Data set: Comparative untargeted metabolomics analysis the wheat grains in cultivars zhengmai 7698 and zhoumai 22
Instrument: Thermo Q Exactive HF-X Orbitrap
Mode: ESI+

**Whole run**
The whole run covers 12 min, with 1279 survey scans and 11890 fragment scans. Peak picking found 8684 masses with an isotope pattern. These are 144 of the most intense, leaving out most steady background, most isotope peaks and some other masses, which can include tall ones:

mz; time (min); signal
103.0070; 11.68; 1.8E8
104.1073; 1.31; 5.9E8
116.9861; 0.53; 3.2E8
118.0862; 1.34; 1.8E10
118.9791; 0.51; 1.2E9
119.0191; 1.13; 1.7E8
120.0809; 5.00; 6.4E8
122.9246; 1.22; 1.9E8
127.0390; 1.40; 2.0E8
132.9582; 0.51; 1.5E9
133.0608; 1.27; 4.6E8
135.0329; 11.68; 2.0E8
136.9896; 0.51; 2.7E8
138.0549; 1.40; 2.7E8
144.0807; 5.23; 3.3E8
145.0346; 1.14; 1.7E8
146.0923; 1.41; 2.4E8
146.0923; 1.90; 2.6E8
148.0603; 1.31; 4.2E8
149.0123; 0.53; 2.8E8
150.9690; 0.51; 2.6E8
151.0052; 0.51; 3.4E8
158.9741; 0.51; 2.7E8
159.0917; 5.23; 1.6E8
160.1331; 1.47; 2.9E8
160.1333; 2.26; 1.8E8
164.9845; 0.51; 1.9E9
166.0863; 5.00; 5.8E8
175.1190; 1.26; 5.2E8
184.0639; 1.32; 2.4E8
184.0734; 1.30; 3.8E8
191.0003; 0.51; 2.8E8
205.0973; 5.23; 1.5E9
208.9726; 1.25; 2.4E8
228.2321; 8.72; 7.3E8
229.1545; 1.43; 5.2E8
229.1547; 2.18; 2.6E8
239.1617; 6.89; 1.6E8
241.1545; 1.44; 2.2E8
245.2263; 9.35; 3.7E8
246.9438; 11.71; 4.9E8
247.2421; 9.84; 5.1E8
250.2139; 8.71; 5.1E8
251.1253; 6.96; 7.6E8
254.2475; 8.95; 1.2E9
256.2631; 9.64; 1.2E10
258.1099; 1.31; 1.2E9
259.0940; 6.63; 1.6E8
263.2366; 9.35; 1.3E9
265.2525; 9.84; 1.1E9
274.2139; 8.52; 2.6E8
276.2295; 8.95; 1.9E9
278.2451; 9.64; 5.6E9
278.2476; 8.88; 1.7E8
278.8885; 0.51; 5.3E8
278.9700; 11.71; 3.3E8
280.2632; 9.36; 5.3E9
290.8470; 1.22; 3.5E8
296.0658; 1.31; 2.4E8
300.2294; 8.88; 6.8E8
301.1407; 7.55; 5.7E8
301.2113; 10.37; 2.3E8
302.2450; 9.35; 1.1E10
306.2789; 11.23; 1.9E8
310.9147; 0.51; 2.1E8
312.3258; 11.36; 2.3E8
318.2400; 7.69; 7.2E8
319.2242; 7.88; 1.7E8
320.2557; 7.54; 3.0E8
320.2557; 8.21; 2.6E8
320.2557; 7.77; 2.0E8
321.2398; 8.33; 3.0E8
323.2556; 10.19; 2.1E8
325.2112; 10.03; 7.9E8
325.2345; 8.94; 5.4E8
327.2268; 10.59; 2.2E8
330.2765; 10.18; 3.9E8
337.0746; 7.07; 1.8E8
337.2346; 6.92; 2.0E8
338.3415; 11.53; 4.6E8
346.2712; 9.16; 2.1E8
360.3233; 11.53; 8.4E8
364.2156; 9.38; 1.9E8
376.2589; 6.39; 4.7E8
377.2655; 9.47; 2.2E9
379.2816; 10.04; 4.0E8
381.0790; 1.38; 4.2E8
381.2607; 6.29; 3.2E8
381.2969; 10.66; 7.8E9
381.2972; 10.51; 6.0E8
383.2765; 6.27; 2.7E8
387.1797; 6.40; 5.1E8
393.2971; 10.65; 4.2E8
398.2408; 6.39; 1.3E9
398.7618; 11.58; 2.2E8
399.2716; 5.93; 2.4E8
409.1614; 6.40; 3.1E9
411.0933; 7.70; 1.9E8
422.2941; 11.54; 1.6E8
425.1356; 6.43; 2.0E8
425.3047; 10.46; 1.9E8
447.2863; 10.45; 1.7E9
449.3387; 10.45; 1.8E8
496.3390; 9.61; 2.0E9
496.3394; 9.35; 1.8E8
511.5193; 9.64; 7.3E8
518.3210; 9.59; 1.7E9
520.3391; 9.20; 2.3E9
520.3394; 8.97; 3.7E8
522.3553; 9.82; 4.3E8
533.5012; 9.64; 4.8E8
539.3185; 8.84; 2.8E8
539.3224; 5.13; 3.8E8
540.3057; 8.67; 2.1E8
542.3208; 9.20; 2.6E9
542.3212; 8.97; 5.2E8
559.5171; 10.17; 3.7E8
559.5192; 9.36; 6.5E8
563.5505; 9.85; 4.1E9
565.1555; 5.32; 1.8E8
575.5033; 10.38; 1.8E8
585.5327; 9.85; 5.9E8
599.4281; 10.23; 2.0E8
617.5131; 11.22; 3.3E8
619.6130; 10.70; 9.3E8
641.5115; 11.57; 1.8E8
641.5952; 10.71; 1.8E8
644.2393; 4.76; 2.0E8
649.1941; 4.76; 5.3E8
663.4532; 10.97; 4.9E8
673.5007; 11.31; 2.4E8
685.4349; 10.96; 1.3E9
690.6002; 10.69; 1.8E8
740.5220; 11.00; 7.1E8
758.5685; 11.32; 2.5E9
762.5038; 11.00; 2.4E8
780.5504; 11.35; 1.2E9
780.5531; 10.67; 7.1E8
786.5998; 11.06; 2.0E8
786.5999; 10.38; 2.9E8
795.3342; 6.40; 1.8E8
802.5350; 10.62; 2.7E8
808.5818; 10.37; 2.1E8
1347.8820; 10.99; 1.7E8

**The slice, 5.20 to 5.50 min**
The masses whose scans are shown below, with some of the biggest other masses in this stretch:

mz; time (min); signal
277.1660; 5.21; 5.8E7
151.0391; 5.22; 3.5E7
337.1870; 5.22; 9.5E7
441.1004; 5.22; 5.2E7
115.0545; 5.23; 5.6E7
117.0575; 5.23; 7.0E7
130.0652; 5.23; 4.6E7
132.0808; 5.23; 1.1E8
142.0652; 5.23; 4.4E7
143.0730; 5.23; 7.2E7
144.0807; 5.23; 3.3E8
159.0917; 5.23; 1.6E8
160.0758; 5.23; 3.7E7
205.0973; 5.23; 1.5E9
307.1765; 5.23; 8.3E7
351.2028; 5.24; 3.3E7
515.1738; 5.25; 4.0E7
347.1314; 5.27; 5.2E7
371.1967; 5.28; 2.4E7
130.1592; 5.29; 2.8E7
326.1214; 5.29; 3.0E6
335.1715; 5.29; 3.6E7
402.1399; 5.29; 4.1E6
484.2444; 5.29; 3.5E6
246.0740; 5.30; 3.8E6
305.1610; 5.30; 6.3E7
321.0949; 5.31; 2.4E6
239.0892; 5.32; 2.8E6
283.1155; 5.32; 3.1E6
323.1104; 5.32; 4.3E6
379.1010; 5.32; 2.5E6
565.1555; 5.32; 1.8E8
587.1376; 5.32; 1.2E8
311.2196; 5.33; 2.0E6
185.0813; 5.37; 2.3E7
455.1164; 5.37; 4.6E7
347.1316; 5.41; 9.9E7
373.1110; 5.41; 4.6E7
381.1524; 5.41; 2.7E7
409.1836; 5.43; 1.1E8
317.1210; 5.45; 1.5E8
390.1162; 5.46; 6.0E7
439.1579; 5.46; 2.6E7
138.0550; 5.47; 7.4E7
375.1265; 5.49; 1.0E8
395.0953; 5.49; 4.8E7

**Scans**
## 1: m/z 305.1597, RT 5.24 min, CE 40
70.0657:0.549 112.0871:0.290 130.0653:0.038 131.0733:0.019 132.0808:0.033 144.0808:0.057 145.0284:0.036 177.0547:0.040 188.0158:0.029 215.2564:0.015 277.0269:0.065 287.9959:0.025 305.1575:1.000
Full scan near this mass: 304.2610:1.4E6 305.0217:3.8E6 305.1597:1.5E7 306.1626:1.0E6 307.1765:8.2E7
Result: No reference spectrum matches. Formula candidates: C15H21N4O3+ 0.10. By mass alone: 144.0808 C10H10N+, 132.0808 C9H10N+, 130.0653 C9H8N+, 112.0871 C5H10N3+, 70.0657 C4H8N+.

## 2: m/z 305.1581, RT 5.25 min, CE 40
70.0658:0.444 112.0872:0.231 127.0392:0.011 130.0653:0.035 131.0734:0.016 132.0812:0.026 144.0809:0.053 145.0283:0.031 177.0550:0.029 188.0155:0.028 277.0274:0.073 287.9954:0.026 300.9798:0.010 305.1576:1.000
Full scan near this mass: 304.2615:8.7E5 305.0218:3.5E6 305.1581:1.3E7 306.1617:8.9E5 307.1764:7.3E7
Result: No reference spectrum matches. Formula candidates: C10H21N6O5+ 0.11. By mass alone: 132.0812 C9H10N+, 112.0872 C5H10N3+, 70.0658 C4H8N+.

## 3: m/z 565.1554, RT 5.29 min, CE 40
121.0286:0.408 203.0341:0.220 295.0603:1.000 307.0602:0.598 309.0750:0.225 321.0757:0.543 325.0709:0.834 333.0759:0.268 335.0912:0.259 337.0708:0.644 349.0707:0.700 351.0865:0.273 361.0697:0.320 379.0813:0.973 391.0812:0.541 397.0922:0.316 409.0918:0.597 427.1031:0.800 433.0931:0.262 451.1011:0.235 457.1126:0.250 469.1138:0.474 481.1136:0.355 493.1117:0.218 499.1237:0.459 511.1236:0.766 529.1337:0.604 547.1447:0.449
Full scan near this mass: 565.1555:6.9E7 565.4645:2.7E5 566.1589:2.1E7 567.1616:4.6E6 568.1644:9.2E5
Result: Isoschaftoside, C26H28O14, [M+H]+, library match (level 2). SMILES O=c1cc(-c2ccc(O)cc2)oc2c(C3OC(CO)C(O)C(O)C3O)c(O)c(C3OCC(O)C(O)C3O)c(O)c12 Could also be Schaftoside (O=c1cc(-c2ccc(O)cc2)oc2c(C3OCC(O)C(O)C3O)c(O)c(C3OC(CO)C(O)C(O)C3O)c(O)c12). (Flavonoids).
Assigned peaks:
  547.1447: C26H27O13+ loss of H2O
  529.1337: C26H25O12+ loss of 2 H2O
  511.1236: C26H23O11+ loss of 3 H2O
  499.1237: C25H23O11+
  481.1136: C25H21O10+
  469.1138: C24H21O10+
  457.1126: C23H21O10+ loss of C3H8O4
  433.0931: C24H17O8+
  427.1031: C22H19O9+ loss of C4H10O5
  397.0922: C21H17O8+ loss of C5H12O6
  351.0865: C20H15O6+
  337.0708: C19H13O6+
  335.0912: C20H15O5+
  325.0709: C18H13O6+
  321.0757: C19H13O5+
  307.0602: C18H11O5+
  295.0603: C17H11O5+
  203.0341: C11H7O4+
  121.0286: C7H5O2+

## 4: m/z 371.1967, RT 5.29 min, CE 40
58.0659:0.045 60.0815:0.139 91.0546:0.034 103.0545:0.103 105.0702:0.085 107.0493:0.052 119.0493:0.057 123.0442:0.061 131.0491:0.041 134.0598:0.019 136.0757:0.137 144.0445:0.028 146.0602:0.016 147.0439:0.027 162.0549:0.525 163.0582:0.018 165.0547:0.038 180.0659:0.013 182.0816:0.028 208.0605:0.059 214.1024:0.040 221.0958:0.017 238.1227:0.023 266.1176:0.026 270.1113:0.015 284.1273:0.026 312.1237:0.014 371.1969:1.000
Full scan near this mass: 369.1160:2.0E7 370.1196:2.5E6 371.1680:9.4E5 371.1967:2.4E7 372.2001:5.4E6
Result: The ion is C21H27N2O4+. Estimated probability 0.99.
Assigned peaks:
  371.1969: precursor
  266.1176: C17H16NO2+ loss of C4H11NO2
  238.1227: C16H16NO+ loss of C5H11NO3
  208.0605: C10H10NO4+ loss of C11H17N
  182.0816: C9H12NO3+ loss of C12H15NO
  165.0547: C9H9O3+
  162.0549: C9H8NO2+
  147.0439: C9H7O2+
  144.0445: C9H6NO+
  136.0757: C8H10NO+
  131.0491: C9H7O+
  123.0442: C7H7O2+
  119.0493: C8H7O+
  107.0493: C7H7O+
  105.0702: C8H9+
  103.0545: C8H7+
  91.0546: C7H7+
  60.0815: C3H10N+
  58.0659: C3H8N+

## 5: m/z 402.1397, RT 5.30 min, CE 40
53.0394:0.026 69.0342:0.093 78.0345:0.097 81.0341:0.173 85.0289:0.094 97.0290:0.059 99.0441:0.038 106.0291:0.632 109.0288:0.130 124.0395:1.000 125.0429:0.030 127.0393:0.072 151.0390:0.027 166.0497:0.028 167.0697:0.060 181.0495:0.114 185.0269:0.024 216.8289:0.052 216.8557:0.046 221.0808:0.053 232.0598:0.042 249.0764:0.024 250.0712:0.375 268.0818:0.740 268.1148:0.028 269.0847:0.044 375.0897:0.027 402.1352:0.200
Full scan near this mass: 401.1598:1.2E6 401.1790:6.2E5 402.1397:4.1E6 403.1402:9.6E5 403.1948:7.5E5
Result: Tentative composition C17H24NO10+. Estimated probability 0.81.
Assigned peaks:
  268.0818: C12H14NO6+ loss of C5H10O4
  250.0712: C12H12NO5+ loss of C5H12O5
  221.0808: C12H13O4+ loss of C5H11NO6
  181.0495: C9H9O4+
  167.0697: C9H11O3+
  127.0393: C6H7O3+
  124.0395: C6H6NO2+
  109.0288: C6H5O2+
  106.0291: C6H4NO+
  97.0290: C5H5O2+
  85.0289: C4H5O2+
  81.0341: C5H5O+
  78.0345: C5H4N+
  69.0342: C4H5O+

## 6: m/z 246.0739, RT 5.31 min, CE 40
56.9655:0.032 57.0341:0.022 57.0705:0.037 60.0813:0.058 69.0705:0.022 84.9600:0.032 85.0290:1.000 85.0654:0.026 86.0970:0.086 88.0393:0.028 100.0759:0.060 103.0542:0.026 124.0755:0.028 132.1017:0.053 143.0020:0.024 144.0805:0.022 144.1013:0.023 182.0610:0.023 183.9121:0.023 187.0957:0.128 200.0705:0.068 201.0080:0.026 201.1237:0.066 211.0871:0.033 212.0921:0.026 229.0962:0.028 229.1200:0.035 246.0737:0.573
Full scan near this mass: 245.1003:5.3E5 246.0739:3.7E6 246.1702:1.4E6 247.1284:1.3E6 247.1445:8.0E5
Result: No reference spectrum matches. Formula candidates: C11H13NNaO4+ 0.10. By mass alone: 100.0759 C5H10NO+, 86.0970 C5H12N+, 85.0290 C4H5O2+, 60.0813 C3H10N+.

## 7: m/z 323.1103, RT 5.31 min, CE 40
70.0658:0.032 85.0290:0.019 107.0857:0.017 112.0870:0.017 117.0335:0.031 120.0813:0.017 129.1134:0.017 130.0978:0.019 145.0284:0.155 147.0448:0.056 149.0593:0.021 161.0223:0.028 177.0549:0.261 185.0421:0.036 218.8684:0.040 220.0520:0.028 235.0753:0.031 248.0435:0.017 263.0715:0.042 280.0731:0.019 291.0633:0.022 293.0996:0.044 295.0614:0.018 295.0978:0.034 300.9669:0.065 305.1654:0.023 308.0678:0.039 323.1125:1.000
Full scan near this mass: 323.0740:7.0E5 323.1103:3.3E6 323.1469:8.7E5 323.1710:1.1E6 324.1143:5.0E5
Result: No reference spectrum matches. Formula candidates: C12H15N6O5+ 0.12. Neutral losses: CH2O to 293.0996. By mass alone: 130.0978 C5H12N3O+, 129.1134 C5H13N4+, 120.0813 C8H10N+, 112.0870 C5H10N3+, 107.0857 C8H11+, 85.0290 C4H5O2+, 70.0658 C4H8N+.

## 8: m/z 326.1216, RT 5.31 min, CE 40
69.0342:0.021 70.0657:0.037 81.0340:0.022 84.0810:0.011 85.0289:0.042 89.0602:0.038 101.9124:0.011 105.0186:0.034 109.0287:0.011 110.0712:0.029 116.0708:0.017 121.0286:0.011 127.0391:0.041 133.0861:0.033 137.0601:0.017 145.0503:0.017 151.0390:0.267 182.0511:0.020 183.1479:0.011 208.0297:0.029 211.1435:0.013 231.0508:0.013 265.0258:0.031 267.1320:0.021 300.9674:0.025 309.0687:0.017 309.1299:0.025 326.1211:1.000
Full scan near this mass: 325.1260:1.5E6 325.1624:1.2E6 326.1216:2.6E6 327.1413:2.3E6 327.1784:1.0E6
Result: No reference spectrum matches. Formula candidates: C13H21NNaO7+ 0.13. By mass alone: 133.0861 C6H13O3+, 116.0708 C5H10NO2+, 110.0712 C5H8N3+, 105.0186 C3H5O4+, 89.0602 C4H9O2+, 85.0289 C4H5O2+, 81.0340 C5H5O+, 70.0657 C4H8N+, 69.0342 C4H5O+.

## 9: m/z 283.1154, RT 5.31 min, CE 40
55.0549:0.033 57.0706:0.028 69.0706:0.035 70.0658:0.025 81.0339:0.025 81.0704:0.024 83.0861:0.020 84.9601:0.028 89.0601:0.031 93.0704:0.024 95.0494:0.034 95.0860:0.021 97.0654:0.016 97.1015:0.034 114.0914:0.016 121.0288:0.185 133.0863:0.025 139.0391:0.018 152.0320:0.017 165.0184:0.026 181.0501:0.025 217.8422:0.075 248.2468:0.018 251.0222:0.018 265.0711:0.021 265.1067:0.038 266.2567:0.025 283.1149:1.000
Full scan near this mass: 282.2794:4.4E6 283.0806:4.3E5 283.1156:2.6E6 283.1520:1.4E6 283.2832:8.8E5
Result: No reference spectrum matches. Formula: undetermined. By mass alone: 133.0863 C6H13O3+, 97.1015 C7H13+, 97.0654 C6H9O+, 95.0860 C7H11+, 95.0494 C6H7O+, 93.0704 C7H9+, 89.0601 C4H9O2+, 83.0861 C6H11+, 81.0704 C6H9+, 81.0339 C5H5O+, 70.0658 C4H8N+, 69.0706 C5H9+, 57.0706 C4H9+, 55.0549 C4H7+. The spectrum may be mixed.

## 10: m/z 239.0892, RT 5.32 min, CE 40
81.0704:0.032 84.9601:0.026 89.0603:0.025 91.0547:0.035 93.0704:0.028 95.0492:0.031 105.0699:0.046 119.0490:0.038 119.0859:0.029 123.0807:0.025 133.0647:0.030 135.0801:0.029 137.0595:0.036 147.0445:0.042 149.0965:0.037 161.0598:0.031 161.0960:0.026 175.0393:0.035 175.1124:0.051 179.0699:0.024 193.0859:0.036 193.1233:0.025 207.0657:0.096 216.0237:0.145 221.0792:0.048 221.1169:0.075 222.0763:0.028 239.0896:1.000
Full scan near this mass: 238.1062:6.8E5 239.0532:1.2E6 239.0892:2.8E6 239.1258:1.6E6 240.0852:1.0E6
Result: Tentative composition C10H16NaO5+. This spectrum alone may not be enough to confirm it. Estimated probability 0.69.
Assigned peaks:
  239.0896: precursor
  221.0792: C10H14NaO4+ loss of H2O
  179.0699: C10H11O3+
  161.0598: C10H9O2+
  147.0445: C9H7O2+
  137.0595: C8H9O2+
  135.0801: C9H11O+
  133.0647: C9H9O+
  123.0807: C8H11O+ loss of C2H5NaO4
  119.0859: C9H11+
  119.0490: C8H7O+
  105.0699: C8H9+
  95.0492: C6H7O+ loss of C4H9NaO4
  93.0704: C7H9+ loss of C3H7NaO5
  91.0547: C7H7+
  89.0603: C4H9O2+ loss of C6H7NaO3
  81.0704: C6H9+ loss of C4H7NaO5

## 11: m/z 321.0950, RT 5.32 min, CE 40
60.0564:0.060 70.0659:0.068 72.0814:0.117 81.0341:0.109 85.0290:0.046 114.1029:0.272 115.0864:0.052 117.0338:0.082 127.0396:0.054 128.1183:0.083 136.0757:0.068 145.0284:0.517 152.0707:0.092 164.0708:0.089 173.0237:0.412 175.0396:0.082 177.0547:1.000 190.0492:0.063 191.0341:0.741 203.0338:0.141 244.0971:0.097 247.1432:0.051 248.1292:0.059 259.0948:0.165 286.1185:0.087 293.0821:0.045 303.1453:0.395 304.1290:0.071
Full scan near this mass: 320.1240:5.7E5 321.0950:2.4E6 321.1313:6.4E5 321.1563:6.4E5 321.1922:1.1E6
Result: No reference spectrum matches. Formula: undetermined. By mass alone: 128.1183 C6H14N3+, 127.0396 C6H7O3+, 115.0864 C5H11N2O+, 114.1029 C5H12N3+, 81.0341 C5H5O+, 72.0814 C4H10N+, 70.0659 C4H8N+. The spectrum may be mixed.

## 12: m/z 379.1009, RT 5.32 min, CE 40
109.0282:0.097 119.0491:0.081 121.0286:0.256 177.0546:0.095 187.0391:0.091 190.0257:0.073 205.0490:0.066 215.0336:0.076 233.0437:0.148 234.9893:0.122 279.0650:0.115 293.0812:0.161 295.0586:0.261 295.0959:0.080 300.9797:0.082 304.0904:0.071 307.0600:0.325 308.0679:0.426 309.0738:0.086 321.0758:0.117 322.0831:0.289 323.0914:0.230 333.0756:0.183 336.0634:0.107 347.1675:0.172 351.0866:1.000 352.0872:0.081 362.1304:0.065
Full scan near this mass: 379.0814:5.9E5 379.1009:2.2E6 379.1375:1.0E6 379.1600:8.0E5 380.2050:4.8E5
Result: Reads as metal adduct ion. Estimated probability 0.50. The spectrum may be mixed.

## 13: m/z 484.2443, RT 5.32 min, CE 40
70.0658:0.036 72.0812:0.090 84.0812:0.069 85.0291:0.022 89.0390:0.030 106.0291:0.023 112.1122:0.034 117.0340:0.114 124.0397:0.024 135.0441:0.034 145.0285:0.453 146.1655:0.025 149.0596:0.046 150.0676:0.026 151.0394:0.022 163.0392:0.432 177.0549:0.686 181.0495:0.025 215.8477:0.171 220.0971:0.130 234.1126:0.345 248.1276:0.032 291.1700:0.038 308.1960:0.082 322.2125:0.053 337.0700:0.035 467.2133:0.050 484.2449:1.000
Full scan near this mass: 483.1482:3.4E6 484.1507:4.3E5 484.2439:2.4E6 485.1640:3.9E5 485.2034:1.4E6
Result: The ion is C26H34N3O6+. Estimated probability 1.00.
Assigned peaks:
  484.2449: precursor
  322.2125: C17H28N3O3+ loss of C9H6O3
  291.1700: C16H23N2O3+ loss of C10H11NO3
  248.1276: C14H18NO3+
  234.1126: C13H16NO3+
  220.0971: C12H14NO3+
  177.0549: C10H9O3+
  163.0392: C9H7O3+
  149.0596: C9H9O2+
  145.0285: C9H5O2+
  135.0441: C8H7O2+
  117.0340: C8H5O+
  112.1122: C7H14N+
  89.0390: C7H5+
  84.0812: C5H10N+
  72.0812: C4H10N+
  70.0658: C4H8N+

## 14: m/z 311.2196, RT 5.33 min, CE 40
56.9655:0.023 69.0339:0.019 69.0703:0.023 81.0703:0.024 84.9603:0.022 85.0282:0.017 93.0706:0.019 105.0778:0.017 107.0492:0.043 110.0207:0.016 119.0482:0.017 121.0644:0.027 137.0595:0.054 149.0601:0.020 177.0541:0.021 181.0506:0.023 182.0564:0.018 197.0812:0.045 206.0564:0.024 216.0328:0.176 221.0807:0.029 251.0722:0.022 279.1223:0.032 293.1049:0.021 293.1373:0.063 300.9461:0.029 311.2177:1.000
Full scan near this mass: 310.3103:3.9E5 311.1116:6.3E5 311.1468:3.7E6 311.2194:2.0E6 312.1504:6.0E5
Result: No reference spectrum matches. Formula: undetermined. By mass alone: 93.0706 C7H9+, 85.0282 C4H5O2+, 81.0703 C6H9+, 69.0703 C5H9+, 69.0339 C4H5O+. The spectrum may be mixed.

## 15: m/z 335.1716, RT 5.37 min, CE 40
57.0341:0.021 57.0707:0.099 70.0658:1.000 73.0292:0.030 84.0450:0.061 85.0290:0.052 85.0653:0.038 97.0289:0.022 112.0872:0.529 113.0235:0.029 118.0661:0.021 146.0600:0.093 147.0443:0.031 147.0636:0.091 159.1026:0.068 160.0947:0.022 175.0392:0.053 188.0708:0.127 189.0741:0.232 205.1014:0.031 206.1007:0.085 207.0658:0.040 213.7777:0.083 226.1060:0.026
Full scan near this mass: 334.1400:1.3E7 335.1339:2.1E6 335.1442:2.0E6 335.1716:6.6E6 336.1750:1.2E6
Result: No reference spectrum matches. Formula candidates: C16H23N4O4+ 0.62. If right, neutral C16H22N4O4, [M+H]+. If C16H23N4O4+: fragments: 207.0658 C11H11O4+, 188.0708 C11H10NO2+, 175.0392 C10H7O3+, 159.1026 C8H15O3+, 146.0600 C9H8NO+, 112.0872 C5H10N3+, 85.0290 C4H5O2+, 84.0450 C4H6NO+, 70.0658 C4H8N+, 57.0707 C4H9+.

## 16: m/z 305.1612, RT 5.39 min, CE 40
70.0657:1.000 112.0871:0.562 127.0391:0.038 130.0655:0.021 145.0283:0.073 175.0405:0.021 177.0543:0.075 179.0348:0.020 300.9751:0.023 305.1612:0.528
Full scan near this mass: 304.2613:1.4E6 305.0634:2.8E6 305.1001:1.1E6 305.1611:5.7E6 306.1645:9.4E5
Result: Tentative composition C15H21N4O3+. Estimated probability 0.54.
Assigned peaks:
  305.1612: precursor
  177.0543: C10H9O3+ loss of C5H12N4
  145.0283: C9H5O2+ loss of C6H16N4O
  112.0871: C5H10N3+ loss of C10H11NO3
  70.0657: C4H8N+
Ranked candidates for C15H20N4O3 [M+H]+:
  COc1cc(C=CC(=O)NC2CCCN2C(=N)N)ccc1O (in silico) (0.13)
  other (0.87)

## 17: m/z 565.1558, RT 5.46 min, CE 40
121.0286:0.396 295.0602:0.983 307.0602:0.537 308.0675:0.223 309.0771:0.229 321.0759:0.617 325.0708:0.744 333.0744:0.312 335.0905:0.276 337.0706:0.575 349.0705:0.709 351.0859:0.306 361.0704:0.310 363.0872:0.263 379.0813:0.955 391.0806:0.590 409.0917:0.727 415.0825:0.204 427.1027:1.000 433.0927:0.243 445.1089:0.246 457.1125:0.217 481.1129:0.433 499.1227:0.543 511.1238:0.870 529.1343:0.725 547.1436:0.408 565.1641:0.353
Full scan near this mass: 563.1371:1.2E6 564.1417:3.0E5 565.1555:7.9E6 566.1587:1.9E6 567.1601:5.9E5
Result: Putatively Isoschaftoside (C26H28O14, [M+H]+): O=c1cc(-c2ccc(O)cc2)oc2c(C3OC(CO)C(O)C(O)C3O)c(O)c(C3OCC(O)C(O)C3O)c(O)c12 The spectrum does not separate it from Schaftoside (O=c1cc(-c2ccc(O)cc2)oc2c(C3OCC(O)C(O)C3O)c(O)c(C3OC(CO)C(O)C(O)C3O)c(O)c12). Belongs to Phenylpropanoids and polyketides > Flavonoids.
Assigned peaks:
  547.1436: C26H27O13+ loss of H2O
  529.1343: C26H25O12+ loss of 2 H2O
  511.1238: C26H23O11+ loss of 3 H2O
  499.1227: C25H23O11+
  481.1129: C25H21O10+
  457.1125: C23H21O10+ loss of C3H8O4
  433.0927: C24H17O8+
  427.1027: C22H19O9+ loss of C4H10O5
  351.0859: C20H15O6+
  337.0706: C19H13O6+
  325.0708: C18H13O6+
  321.0759: C19H13O5+
  309.0771: C18H13O5+
  308.0675: C18H12O5+•
  307.0602: C18H11O5+
  295.0602: C17H11O5+
  121.0286: C7H5O2+

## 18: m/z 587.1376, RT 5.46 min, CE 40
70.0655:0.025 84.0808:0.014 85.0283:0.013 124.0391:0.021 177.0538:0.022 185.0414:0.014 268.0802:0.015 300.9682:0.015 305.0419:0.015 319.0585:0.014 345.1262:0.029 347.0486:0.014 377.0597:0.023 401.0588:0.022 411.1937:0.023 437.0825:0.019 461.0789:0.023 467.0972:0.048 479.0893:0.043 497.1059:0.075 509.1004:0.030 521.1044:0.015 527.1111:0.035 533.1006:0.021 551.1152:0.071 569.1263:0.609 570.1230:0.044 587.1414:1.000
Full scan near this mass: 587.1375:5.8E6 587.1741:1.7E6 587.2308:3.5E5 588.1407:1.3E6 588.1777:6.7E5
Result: Elutes with scan 3, and together they fit one molecule, C26H28O14, as [M+H]+ there and [M+Na]+ here. That would make the ion C26H28NaO14+.
Assigned peaks:
  587.1414: precursor
  569.1263: C26H26NaO13+ loss of H2O
  497.1059: C23H22NaO11+ loss of C3H6O3
Ranked candidates for C26H28O14 [M+Na]+:
  Apigenin 6-C-glucoside 8-C-arabinoside, O=c1cc(-c2ccc(O)cc2)oc2c(C3OC(CO)C(O)C3O)c(O)c(C3OC(CO)C(O)C(O)C3O)c(O)c12 (0.07)
  Isoschaftoside, O=c1cc(-c2ccc(O)cc2)oc2c(C3OC(CO)C(O)C(O)C3O)c(O)c(C3OCC(O)C(O)C3O)c(O)c12 (0.05)
  Schaftoside, O=c1cc(-c2ccc(O)cc2)oc2c(C3OCC(O)C(O)C3O)c(O)c(C3OC(CO)C(O)C(O)C3O)c(O)c12 (0.04)
  other (0.84)

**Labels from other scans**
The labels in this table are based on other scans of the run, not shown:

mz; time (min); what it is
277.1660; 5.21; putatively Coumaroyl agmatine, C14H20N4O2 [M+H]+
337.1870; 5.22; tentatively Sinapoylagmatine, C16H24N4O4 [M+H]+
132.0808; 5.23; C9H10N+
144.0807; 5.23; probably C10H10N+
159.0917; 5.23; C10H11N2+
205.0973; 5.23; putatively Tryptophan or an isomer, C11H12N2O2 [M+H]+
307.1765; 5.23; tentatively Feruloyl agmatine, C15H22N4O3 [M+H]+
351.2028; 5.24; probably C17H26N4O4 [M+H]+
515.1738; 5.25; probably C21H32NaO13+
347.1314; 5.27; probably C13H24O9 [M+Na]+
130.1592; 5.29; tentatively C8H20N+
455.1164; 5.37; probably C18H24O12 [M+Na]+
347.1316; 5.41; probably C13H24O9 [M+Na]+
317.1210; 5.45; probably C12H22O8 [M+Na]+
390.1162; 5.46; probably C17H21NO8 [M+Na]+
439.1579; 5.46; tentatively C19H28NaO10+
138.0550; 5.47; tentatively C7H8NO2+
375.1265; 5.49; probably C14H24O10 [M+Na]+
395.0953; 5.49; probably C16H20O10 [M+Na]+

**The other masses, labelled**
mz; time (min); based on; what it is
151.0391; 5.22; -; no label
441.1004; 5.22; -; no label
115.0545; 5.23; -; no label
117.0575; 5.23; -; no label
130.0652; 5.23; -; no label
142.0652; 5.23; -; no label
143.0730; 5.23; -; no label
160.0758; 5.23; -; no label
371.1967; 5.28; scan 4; C21H27N2O4+
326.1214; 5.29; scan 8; no label
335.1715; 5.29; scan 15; no label
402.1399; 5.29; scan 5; tentatively C17H24NO10+
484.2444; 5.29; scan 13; C26H34N3O6+
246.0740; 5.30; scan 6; no label
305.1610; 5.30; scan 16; tentatively C15H21N4O3+
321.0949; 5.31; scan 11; no label
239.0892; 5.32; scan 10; tentatively C10H16NaO5+
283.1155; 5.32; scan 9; no label
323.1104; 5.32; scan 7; no label
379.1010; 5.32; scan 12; probably a metal adduct ion
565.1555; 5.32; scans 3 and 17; putatively Isoschaftoside or an isomer, C26H28O14 [M+H]+
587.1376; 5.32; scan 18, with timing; probably [M+Na]+ of the molecule that gives 565.1555 (putatively Isoschaftoside or an isomer)
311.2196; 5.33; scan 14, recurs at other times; no label (perhaps background, or a peak's tail)
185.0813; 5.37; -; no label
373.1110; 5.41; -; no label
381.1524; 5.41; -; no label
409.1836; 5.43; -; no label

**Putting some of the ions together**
- At 5.32 min, 2 masses probably come from one molecule, putatively Isoschaftoside or an isomer (C26H28O14): 565.1555 [M+H]+ and 587.1376 [M+Na]+.